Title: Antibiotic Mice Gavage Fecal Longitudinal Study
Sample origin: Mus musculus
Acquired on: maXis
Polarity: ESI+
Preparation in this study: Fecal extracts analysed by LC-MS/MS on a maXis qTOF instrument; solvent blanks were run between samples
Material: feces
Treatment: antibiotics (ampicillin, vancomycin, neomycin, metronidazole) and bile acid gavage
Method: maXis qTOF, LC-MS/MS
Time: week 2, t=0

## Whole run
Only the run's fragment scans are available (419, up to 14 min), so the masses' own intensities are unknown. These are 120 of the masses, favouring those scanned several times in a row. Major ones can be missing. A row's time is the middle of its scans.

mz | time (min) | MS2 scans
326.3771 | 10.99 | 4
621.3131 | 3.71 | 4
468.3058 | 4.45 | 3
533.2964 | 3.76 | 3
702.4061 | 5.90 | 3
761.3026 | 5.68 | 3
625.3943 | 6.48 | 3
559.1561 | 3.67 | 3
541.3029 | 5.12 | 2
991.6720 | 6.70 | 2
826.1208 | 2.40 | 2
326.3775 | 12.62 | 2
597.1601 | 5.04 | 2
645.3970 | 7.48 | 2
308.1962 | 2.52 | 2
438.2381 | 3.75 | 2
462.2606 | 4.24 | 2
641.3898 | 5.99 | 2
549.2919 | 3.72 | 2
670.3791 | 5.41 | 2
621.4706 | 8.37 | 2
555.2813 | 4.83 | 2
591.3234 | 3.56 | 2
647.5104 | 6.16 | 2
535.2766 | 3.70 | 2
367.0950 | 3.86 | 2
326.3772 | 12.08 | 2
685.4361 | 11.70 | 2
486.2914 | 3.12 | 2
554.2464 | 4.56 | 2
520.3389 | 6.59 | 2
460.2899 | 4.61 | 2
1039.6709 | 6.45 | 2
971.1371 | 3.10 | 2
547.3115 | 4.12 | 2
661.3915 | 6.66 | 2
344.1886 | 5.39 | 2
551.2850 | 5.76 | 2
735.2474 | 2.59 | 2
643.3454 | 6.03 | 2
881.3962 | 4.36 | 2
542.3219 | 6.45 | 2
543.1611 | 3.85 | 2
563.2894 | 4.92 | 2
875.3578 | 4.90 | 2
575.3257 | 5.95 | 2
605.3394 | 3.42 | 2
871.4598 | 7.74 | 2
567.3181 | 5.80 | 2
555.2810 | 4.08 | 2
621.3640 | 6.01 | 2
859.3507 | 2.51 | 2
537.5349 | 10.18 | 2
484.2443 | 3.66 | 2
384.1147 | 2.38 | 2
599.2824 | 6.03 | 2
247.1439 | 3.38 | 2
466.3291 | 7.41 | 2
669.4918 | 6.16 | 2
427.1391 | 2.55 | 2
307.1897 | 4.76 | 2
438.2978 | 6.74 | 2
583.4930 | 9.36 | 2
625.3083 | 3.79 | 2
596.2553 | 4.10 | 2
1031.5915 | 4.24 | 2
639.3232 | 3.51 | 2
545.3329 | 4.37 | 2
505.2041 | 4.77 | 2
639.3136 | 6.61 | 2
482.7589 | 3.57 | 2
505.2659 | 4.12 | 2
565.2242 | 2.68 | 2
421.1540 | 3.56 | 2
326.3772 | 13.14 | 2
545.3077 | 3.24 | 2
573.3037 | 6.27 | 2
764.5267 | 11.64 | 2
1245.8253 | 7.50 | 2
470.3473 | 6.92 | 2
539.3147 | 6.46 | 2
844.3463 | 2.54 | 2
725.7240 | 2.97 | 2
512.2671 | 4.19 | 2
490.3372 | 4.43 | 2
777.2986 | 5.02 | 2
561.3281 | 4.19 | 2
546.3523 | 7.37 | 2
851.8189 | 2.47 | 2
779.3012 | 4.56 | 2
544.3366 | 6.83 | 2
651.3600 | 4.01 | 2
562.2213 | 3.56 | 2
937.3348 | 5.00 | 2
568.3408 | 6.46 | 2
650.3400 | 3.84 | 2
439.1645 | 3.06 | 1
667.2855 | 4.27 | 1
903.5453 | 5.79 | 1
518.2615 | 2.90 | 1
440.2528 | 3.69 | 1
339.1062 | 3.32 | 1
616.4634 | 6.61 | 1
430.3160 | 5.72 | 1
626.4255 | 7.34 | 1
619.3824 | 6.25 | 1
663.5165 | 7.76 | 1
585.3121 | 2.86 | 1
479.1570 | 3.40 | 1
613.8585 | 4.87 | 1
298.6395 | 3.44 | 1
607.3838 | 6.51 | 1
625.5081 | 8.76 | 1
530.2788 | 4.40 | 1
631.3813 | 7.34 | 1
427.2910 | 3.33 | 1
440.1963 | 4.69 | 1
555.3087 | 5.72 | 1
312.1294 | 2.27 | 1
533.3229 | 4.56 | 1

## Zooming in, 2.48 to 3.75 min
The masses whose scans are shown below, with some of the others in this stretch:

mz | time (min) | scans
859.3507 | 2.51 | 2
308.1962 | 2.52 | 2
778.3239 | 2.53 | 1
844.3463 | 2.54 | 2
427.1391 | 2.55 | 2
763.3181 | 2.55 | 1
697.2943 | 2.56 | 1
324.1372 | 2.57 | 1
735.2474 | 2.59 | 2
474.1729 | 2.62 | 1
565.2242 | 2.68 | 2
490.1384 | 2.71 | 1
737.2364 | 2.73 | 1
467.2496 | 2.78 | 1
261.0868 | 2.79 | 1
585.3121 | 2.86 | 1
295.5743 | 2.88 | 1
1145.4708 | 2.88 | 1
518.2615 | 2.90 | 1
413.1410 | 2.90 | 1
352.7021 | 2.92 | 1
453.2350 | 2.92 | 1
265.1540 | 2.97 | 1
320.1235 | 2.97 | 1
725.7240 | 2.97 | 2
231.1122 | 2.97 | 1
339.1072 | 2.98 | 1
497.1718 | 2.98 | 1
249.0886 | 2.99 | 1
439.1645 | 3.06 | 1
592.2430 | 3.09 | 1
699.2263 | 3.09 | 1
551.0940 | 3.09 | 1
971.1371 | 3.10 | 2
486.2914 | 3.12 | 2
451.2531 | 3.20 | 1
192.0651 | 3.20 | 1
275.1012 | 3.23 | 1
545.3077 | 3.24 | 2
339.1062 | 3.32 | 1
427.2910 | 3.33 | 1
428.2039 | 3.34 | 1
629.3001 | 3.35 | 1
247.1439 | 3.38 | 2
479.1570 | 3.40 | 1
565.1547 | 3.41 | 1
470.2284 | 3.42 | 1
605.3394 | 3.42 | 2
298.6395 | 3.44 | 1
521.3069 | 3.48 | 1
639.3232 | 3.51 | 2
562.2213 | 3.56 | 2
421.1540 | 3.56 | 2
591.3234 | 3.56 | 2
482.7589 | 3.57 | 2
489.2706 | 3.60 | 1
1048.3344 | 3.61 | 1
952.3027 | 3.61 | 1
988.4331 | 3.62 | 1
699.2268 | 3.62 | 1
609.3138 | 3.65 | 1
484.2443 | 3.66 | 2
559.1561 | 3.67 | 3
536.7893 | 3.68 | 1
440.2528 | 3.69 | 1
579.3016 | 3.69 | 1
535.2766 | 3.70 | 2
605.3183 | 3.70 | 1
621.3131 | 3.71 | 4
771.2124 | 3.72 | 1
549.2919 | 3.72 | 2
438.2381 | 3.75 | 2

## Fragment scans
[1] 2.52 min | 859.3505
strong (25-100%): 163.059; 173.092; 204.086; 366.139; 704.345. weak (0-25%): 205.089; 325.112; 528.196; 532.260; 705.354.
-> By mass alone: 173.092 C7H13N2O3+. Formula: undetermined. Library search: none.

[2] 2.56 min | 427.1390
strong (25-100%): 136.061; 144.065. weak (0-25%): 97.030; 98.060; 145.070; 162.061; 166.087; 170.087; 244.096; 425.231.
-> Ion formula probably C16H23N6O6S+.
Fragment ions: 144.065 C6H10NO3+ | 136.061 C5H6N5+ | 98.060 C5H8NO+

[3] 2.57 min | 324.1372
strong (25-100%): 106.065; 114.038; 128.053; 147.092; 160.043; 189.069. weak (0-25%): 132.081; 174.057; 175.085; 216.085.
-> [M+H]+ of C15H21N3O3S, probably CC1(C)SC(CNC(=O)C(N)c2ccccc2)NC1C(=O)O.
Fragment ions: 216.085 C13H14NS+ | 189.069 C7H13N2O2S+ | 174.057 C7H12NO2S+ | 160.043 C6H10NO2S+ | 147.092 C9H11N2+ | 132.081 C9H10N+ | 128.053 C6H10NS+ | 106.065 C7H8N+
Possible structures for C15H21N3O3S [M+H]+ (probability): 0.76 CC1(C)SC(CNC(=O)C(N)c2ccccc2)NC1C(=O)O | 0.24 not listed

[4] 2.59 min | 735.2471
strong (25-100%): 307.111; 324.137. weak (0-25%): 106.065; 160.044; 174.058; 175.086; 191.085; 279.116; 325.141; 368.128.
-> Ion formula probably C32H43N6O10S2+. Likely class: Carboxylic acids and derivatives.
Fragment ions: 175.086 C10H11N2O+ | 174.058 C7H12NO2S+ | 106.065 C7H8N+

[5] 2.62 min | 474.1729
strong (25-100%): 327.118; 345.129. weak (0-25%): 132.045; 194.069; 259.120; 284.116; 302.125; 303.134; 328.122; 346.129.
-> [M+H]+ of C20H23N7O7, probably Folinic acid, Nc1nc(=O)c2c([nH]1)NCC(CNc1ccc(C(=O)NC(CCC(=O)O)C(=O)O)cc1)N2C=O. Likely class: Carboxylic acids and derivatives.
Fragment ions: 345.129 C15H17N6O4+ | 302.125 C14H16N5O3+ | 284.116 C16H16N2O3+• | 259.120 C15H17NO3+• | 132.045 C8H6NO+
Possible structures for C20H23N7O7 [M+H]+ (probability): 0.73 Folinic acid, Nc1nc(=O)c2c([nH]1)NCC(CNc1ccc(C(=O)NC(CCC(=O)O)C(=O)O)cc1)N2C=O | 0.05 CN1C(=O)c2nc(N)nc(=O)n2CC1CNc1ccc(C(=O)NC(CCC(=O)O)C(=O)O)cc1 | 0.03 10-Formyltetrahydrofolate, Nc1nc2c(c(=O)[nH]1)NC(CN(C=O)c1ccc(C(=O)NC(CCC(=O)O)C(=O)O)cc1)CN2 | 0.19 not listed

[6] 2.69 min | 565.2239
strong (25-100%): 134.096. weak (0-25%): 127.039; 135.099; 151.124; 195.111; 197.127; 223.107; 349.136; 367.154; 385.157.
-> By mass alone: 151.124 C9H15N2+, 134.096 C9H12N+, 127.039 C6H7O3+. Formula: undetermined. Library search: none.

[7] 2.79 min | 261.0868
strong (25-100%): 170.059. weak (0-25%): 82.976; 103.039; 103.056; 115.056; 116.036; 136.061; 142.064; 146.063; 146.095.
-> Ion formula probably C13H13N2O4+.
Fragment ions: 170.059 C11H8NO+ (C2H5NO3 lost) | 146.095 C10H12N+ | 103.039 C4H7O3+
Possible structures for C13H12N2O4 [M+H]+ (probability): 0.18 O=C(O)C1Cc2c([nH]c3ccccc23)C(C(=O)O)N1 | 0.82 not listed

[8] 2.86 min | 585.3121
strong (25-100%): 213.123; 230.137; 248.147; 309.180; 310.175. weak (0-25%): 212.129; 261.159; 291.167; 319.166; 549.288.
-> Likely formula C27H44N4O10 ([M+H]+, ion C27H45N4O10+).
Fragment ions: 319.166 C17H23N2O4+ | 310.175 C15H24N3O4+ | 309.180 C16H25N2O4+ | 291.167 C11H23N4O5+ | 261.159 C15H21N2O2+ | 213.123 C10H17N2O3+ | 212.129 C11H18NO3+
Possible structures for C27H44N4O10 [M+H]+ (probability): 0.11 CC(C)CC(NCC(=O)C(O)C(O)C(O)CO)C(=O)N1CCCC1C(=O)N1CCCC1C(=O)N1CCCC1C(=O)O (in silico) | 0.03 CCC(C)C(NCC(=O)C(O)C(O)C(O)CO)C(=O)N1CCCC1C(=O)N1CCCC1C(=O)N1CCCC1C(=O)O (in silico) | 0.86 not listed

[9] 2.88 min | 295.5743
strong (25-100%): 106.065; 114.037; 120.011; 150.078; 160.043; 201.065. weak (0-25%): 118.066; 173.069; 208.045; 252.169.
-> Formula: undetermined. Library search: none.

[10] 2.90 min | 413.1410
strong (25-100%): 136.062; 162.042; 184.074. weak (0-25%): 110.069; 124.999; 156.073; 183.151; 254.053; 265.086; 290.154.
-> Formula: undetermined. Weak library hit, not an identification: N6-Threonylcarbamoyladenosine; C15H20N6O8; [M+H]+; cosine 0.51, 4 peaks.

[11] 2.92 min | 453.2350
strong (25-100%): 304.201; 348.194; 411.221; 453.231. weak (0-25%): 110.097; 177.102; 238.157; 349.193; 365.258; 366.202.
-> Ion formula probably C21H33N4O7+. This scan alone may not settle the call.
Fragment ions: 453.231 C21H33N4O7+ precursor | 366.202 C18H28N3O5+ (C3H5NO2 lost) | 304.201 C17H26N3O2+ | 177.102 C10H13N2O+ | 110.097 C7H12N+

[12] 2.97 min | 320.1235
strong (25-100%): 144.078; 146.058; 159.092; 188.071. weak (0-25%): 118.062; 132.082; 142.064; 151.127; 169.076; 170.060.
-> Tentatively O=C(CCC(=O)NC(Cc1c[nH]c2ccccc12)C(=O)O)NO or a related isomer (C15H17N3O5, [M+H]+). Likely class: Carboxylic acids and derivatives.
Fragment ions: 188.071 C11H10NO2+ | 170.060 C11H8NO+ | 169.076 C11H9N2+ | 159.092 C10H11N2+ | 142.064 C10H8N+
Possible structures for C15H17N3O5 [M+H]+ (probability): 0.21 O=C(CCC(=O)NC(Cc1c[nH]c2ccccc12)C(=O)O)NO | 0.09 aspartyltryptophan, NC(CC(=O)O)C(=O)NC(Cc1c[nH]c2ccccc12)C(=O)O | 0.08 NC(CC(=O)NC(Cc1c[nH]c2ccccc12)C(=O)O)C(=O)O | 0.07 Tryptophyl-Aspartate, NC(Cc1c[nH]c2ccccc12)C(=O)NC(CC(=O)O)C(=O)O | 0.04 COC(=O)NCC(=O)NC(Cc1c[nH]c2ccccc12)C(=O)O | 0.51 not listed

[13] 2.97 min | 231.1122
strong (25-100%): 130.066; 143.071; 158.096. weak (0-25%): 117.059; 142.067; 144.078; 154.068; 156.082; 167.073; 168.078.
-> Composition C13H15N2O2+; not identified further. This scan alone may not settle the call. Some main peaks are unassigned, so the spectrum may be mixed.

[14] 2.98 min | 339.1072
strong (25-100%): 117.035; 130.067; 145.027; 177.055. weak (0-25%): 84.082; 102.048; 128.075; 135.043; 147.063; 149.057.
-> Likely formula C16H18O8 ([M+H]+, ion C16H19O8+). Likely class: Cinnamic acids and derivatives.
Fragment ions: 177.055 C10H9O3+ | 145.027 C9H5O2+ | 135.043 C8H7O2+
Possible structures for C16H20O9 [M+H-H2O]+ (probability): 0.10 6-O-Feruloylglucose, COc1cc(C=CC(=O)OCC(O)C(O)C(O)C(O)C=O)ccc1O | 0.90 not listed

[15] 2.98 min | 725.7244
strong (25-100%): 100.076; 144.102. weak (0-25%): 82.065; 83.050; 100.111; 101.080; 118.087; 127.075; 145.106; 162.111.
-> By mass alone: 144.102 C7H14NO2+, 100.111 C6H14N+, 100.076 C5H10NO+. Formula: undetermined. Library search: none.

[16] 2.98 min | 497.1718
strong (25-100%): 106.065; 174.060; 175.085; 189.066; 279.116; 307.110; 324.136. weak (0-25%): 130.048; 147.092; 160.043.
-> Reads as calcium adduct ion (CaC17H35N3O9S+).

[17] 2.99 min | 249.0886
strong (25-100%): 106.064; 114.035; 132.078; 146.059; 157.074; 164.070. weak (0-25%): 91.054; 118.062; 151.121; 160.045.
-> By mass alone: 106.064 C7H8N+, 91.054 C7H7+. Commonly read as 91.054 (benzyl or tropylium), though other structures fit. Formula: undetermined. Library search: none.

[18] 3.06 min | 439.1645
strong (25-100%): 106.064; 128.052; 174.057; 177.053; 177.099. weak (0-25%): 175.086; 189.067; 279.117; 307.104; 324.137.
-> Likely formula C19H26N4O6S ([M+H]+, ion C19H27N4O6S+). Likely class: Carboxylic acids and derivatives. This scan alone may not settle the call.
Fragment ions: 324.137 C15H22N3O3S+ | 279.117 C14H19N2O2S+ | 177.053 C8H7N3O2+• | 175.086 C10H11N2O+ | 128.052 C6H10NS+ | 106.064 C7H8N+

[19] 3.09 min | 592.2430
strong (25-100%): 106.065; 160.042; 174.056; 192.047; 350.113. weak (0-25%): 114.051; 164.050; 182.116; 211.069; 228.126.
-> By mass alone: 106.065 C7H8N+. Formula: undetermined. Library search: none.

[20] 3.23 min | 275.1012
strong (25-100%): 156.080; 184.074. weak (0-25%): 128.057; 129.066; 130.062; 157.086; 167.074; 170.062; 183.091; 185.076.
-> By mass alone: 156.080 C11H10N+, 129.066 C5H9N2O2+. Formula: undetermined. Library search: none.

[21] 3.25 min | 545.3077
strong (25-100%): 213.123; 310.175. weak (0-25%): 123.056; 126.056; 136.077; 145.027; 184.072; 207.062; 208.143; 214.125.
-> Likely formula C27H40N6O6 ([M+H]+, ion C27H41N6O6+). This scan alone may not settle the call.
Fragment ions: 310.175 C15H24N3O4+ | 213.123 C10H17N2O3+

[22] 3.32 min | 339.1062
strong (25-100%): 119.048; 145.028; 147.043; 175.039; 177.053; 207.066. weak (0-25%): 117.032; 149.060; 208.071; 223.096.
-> Mass differences fit C6H10O5 to 177.053. Tentative formulas, best first: C10H20N4O7P+, score 0.20. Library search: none.

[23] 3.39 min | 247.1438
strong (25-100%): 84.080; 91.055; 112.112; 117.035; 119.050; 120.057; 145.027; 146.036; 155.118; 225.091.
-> Ion formula probably C14H19N2O2+. The call may need more than this one scan.
Fragment ions: 155.118 C8H15N2O+ (C6H4O lost) | 146.036 C9H6O2+• | 120.057 C8H8O+• | 119.050 C8H7O+ | 112.112 C7H14N+ | 91.055 C7H7+ | 84.080 C5H10N+

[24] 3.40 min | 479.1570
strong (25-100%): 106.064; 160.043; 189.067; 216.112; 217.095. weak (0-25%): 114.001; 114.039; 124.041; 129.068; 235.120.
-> [M+NH4]+ of C21H23N3O7S; probably Lenampicillin, Cc1oc(=O)oc1COC(=O)C1N2C(=O)C(NC(=O)C(N)c3ccccc3)C2SC1(C)C or a near isomer. This scan alone may not settle the call.
Fragment ions: 235.120 C13H17NO3+• | 216.112 C12H14N3O+ | 160.043 C6H10NO2S+ | 114.001 C4H4NOS+ | 106.064 C7H8N+
Possible structures for C21H23N3O7S [M+NH4]+ (probability): 0.40 Lenampicillin, Cc1oc(=O)oc1COC(=O)C1N2C(=O)C(NC(=O)C(N)c3ccccc3)C2SC1(C)C | 0.60 not listed

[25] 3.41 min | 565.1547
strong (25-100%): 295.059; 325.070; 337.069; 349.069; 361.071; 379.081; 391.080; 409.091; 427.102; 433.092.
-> Composition C26H29O14+; not identified further.

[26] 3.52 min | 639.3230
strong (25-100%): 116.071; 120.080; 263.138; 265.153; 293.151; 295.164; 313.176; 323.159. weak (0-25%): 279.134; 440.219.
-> Ion formula probably C30H47N4O11+.
Fragment ions: 440.219 C26H32O6+• | 323.159 C16H23N2O5+ | 313.176 C15H25N2O5+ | 295.164 C15H23N2O4+ | 293.151 C18H19N3O+• | 279.134 C14H19N2O4+ | 265.153 C14H21N2O3+ | 263.138 C14H19N2O3+ | 120.080 C8H10N+ | 116.071 C5H10NO2+
Possible structures for C30H46N4O11 [M+H]+ (probability): 0.14 CC(C)CC(NC(=O)C(NCC(=O)C(O)C(O)C(O)CO)C(C)O)C(=O)NC(Cc1ccccc1)C(=O)N1CCCC1C(=O)O (in silico) | 0.86 not listed

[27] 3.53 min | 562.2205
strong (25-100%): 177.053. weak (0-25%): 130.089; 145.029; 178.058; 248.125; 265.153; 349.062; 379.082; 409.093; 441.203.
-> Likely formula C27H35N3O8S ([M+H]+, ion C27H36N3O8S+). Likely class: Cinnamic acids and derivatives.
Fragment ions: 177.053 C8H7N3O2+• | 145.029 C9H5O2+
Possible structures for C27H35N3O8S [M+H]+ (probability): 0.17 COc1cc(C=CC(=O)NCCCCNC(=O)CC(SCC(N)C(=O)O)c2ccc(O)c(OC)c2)ccc1O (in silico) | 0.83 not listed

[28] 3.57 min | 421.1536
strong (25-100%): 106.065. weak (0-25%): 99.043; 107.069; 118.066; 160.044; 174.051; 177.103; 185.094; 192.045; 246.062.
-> Tentatively CC(N)C(=O)NC(C(=O)NC1C(=O)N2C1SC(C)(C)C2C(=O)O)c1ccccc1 or a related isomer (C19H24N4O5S, [M+H]+).
Fragment ions: 177.103 C10H13N2O+ | 174.051 C5H8N3O4+ | 118.066 C8H8N+ | 106.065 C7H8N+
Possible structures for C19H24N4O5S [M+H]+ (probability): 0.40 CC(N)C(=O)NC(C(=O)NC1C(=O)N2C1SC(C)(C)C2C(=O)O)c1ccccc1 | 0.60 not listed

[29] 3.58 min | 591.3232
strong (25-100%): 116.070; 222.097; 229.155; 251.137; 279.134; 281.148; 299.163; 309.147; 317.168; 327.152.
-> Likely formula C26H46N4O11 ([M+H]+, ion C26H47N4O11+).
Fragment ions: 309.147 C20H21O3+ | 299.163 C19H23O3+ | 281.148 C14H21N2O4+ | 279.134 C14H19N2O4+ | 229.155 C11H21N2O3+ | 222.097 C8H16NO6+ | 116.070 C5H10NO2+

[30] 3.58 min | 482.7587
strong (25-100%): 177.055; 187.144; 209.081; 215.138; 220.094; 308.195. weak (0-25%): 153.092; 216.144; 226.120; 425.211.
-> Formula: undetermined. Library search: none.

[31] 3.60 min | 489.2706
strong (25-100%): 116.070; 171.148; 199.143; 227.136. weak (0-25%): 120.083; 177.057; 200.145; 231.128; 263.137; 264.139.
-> Ion formula probably C25H37N4O6+.
Fragment ions: 264.139 C18H18NO+ | 263.137 C14H19N2O3+ | 199.143 C10H19N2O2+ | 177.057 C13H7N+• | 116.070 C5H10NO2+

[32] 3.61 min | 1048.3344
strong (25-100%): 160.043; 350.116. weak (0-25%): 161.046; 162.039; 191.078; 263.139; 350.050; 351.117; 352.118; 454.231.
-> Tentatively CC1(C)SC(C(NC(=O)C(N)c2ccccc2)C(=O)NC(C(=O)NC(C(=O)NC(C(=O)NC2C(=O)N3C2SC(C)(C)C3C(=O)O)c2ccccc2)C2NC(C(=O)O)C(C)(C)S2)c2ccccc2)NC1C(=O)O or a related isomer (C48H57N9O12S3, [M+H]+).
Fragment ions: 162.039 C5H8NO5+ | 160.043 C6H10NO2S+

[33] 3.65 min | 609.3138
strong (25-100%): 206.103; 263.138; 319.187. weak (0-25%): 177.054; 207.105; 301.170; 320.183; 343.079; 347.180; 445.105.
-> Likely formula C29H44N4O10 ([M+H]+, ion C29H45N4O10+). This scan alone may not settle the call.
Fragment ions: 347.180 C15H27N2O7+ | 319.187 C14H27N2O6+ | 263.138 C14H19N2O3+ | 206.103 C8H16NO5+ | 177.054 C10H9O3+

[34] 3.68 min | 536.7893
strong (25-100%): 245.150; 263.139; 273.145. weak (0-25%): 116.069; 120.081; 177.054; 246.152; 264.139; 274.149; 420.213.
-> By mass alone: 120.081 C8H10N+. Commonly read as 120.081 (phenylalanine immonium), though other structures fit. Formula: undetermined. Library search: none.

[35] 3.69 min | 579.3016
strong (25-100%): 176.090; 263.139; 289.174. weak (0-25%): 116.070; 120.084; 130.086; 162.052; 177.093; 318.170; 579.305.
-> By mass alone: 130.086 C6H12NO2+, 116.070 C5H10NO2+. Formula: undetermined. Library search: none.

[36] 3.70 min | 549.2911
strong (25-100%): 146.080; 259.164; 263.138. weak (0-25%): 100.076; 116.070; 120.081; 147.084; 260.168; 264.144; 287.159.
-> Ion formula probably C27H41N4O8+.
Fragment ions: 287.159 C13H23N2O5+ | 263.138 C14H19N2O3+ | 259.164 C12H23N2O4+ | 146.080 C6H12NO3+ | 120.081 C8H10N+ | 116.070 C5H10NO2+ | 100.076 C5H10NO+

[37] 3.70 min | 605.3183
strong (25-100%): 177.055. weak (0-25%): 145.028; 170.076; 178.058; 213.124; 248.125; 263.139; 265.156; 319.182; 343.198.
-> Formula: undetermined. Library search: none.

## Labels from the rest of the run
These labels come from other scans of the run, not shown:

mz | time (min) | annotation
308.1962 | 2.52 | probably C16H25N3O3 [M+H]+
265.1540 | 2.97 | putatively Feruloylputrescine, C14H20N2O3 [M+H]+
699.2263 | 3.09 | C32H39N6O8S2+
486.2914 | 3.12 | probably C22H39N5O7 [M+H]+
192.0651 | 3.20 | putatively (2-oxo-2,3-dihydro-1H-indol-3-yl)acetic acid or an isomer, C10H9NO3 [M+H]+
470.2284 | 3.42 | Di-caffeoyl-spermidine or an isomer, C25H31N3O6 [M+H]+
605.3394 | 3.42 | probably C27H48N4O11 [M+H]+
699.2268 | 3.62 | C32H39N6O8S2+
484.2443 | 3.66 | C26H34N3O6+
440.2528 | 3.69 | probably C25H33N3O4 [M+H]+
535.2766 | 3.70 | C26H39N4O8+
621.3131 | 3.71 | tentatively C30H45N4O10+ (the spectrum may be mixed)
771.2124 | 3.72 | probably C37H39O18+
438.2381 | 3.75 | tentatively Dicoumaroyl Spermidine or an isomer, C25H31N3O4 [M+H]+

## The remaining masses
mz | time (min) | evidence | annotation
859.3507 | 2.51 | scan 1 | no label
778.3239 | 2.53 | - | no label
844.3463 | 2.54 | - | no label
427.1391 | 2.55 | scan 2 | tentatively C16H23N6O6S+
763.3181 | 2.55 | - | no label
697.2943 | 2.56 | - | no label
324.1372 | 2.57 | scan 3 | likely CC1(C)SC(CNC(=O)C(N)c2ccccc2)NC1C(=O)O, C15H21N3O3S [M+H]+
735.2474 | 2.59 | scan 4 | tentatively C32H43N6O10S2+
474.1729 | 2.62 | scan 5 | likely Folinic acid, C20H23N7O7 [M+H]+
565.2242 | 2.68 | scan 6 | no label
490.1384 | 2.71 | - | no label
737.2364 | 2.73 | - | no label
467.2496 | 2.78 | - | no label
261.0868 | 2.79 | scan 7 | tentatively C13H13N2O4+
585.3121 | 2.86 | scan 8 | probably C27H44N4O10 [M+H]+
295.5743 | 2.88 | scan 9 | no label
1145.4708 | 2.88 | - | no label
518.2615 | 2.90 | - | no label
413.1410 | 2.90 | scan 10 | no label
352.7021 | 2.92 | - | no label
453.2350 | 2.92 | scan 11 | tentatively C21H33N4O7+
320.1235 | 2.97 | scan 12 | tentatively O=C(CCC(=O)NC(Cc1c[nH]c2ccccc12)C(=O)O)NO or an isomer, C15H17N3O5 [M+H]+
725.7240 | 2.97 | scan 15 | no label
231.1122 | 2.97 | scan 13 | probably C13H15N2O2+ (the spectrum may be mixed)
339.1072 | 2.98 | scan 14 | probably C16H18O8 [M+H]+
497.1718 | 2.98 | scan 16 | probably a calcium adduct ion
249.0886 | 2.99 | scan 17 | no label
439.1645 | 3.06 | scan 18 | probably C19H26N4O6S [M+H]+
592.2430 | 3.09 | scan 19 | no label
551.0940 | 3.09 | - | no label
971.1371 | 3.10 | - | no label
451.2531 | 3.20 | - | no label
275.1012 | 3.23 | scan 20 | no label
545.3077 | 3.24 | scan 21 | probably C27H40N6O6 [M+H]+
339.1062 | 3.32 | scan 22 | no label
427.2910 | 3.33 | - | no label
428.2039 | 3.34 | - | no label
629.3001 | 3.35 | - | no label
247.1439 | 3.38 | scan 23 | tentatively C14H19N2O2+
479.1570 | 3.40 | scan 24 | likely Lenampicillin or an isomer, C21H23N3O7S [M+NH4]+
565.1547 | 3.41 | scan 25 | probably C26H29O14+
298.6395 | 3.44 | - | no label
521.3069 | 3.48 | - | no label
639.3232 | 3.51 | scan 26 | tentatively C30H47N4O11+
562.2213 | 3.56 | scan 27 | probably C27H35N3O8S [M+H]+
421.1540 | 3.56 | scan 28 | tentatively CC(N)C(=O)NC(C(=O)NC1C(=O)N2C1SC(C)(C)C2C(=O)O)c1ccccc1 or an isomer, C19H24N4O5S [M+H]+
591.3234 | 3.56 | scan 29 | probably C26H46N4O11 [M+H]+
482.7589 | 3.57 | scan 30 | no label
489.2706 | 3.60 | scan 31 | tentatively C25H37N4O6+
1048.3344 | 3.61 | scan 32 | tentatively CC1(C)SC(C(NC(=O)C(N)c2ccccc2)C(=O)NC(C(=O)NC(C(=O)NC(C(=O)NC2C(=O)N3C2SC(C)(C)C3C(=O)O)c2ccccc2)C2NC(C(=O)O)C(C)(C)S2)c2ccccc2)NC1C(=O)O or an isomer, C48H57N9O12S3 [M+H]+
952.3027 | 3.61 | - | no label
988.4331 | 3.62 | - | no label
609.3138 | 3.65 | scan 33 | probably C29H44N4O10 [M+H]+
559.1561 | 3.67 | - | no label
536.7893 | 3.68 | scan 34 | no label
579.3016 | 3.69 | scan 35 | no label
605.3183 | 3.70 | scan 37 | no label
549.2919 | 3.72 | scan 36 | tentatively C27H41N4O8+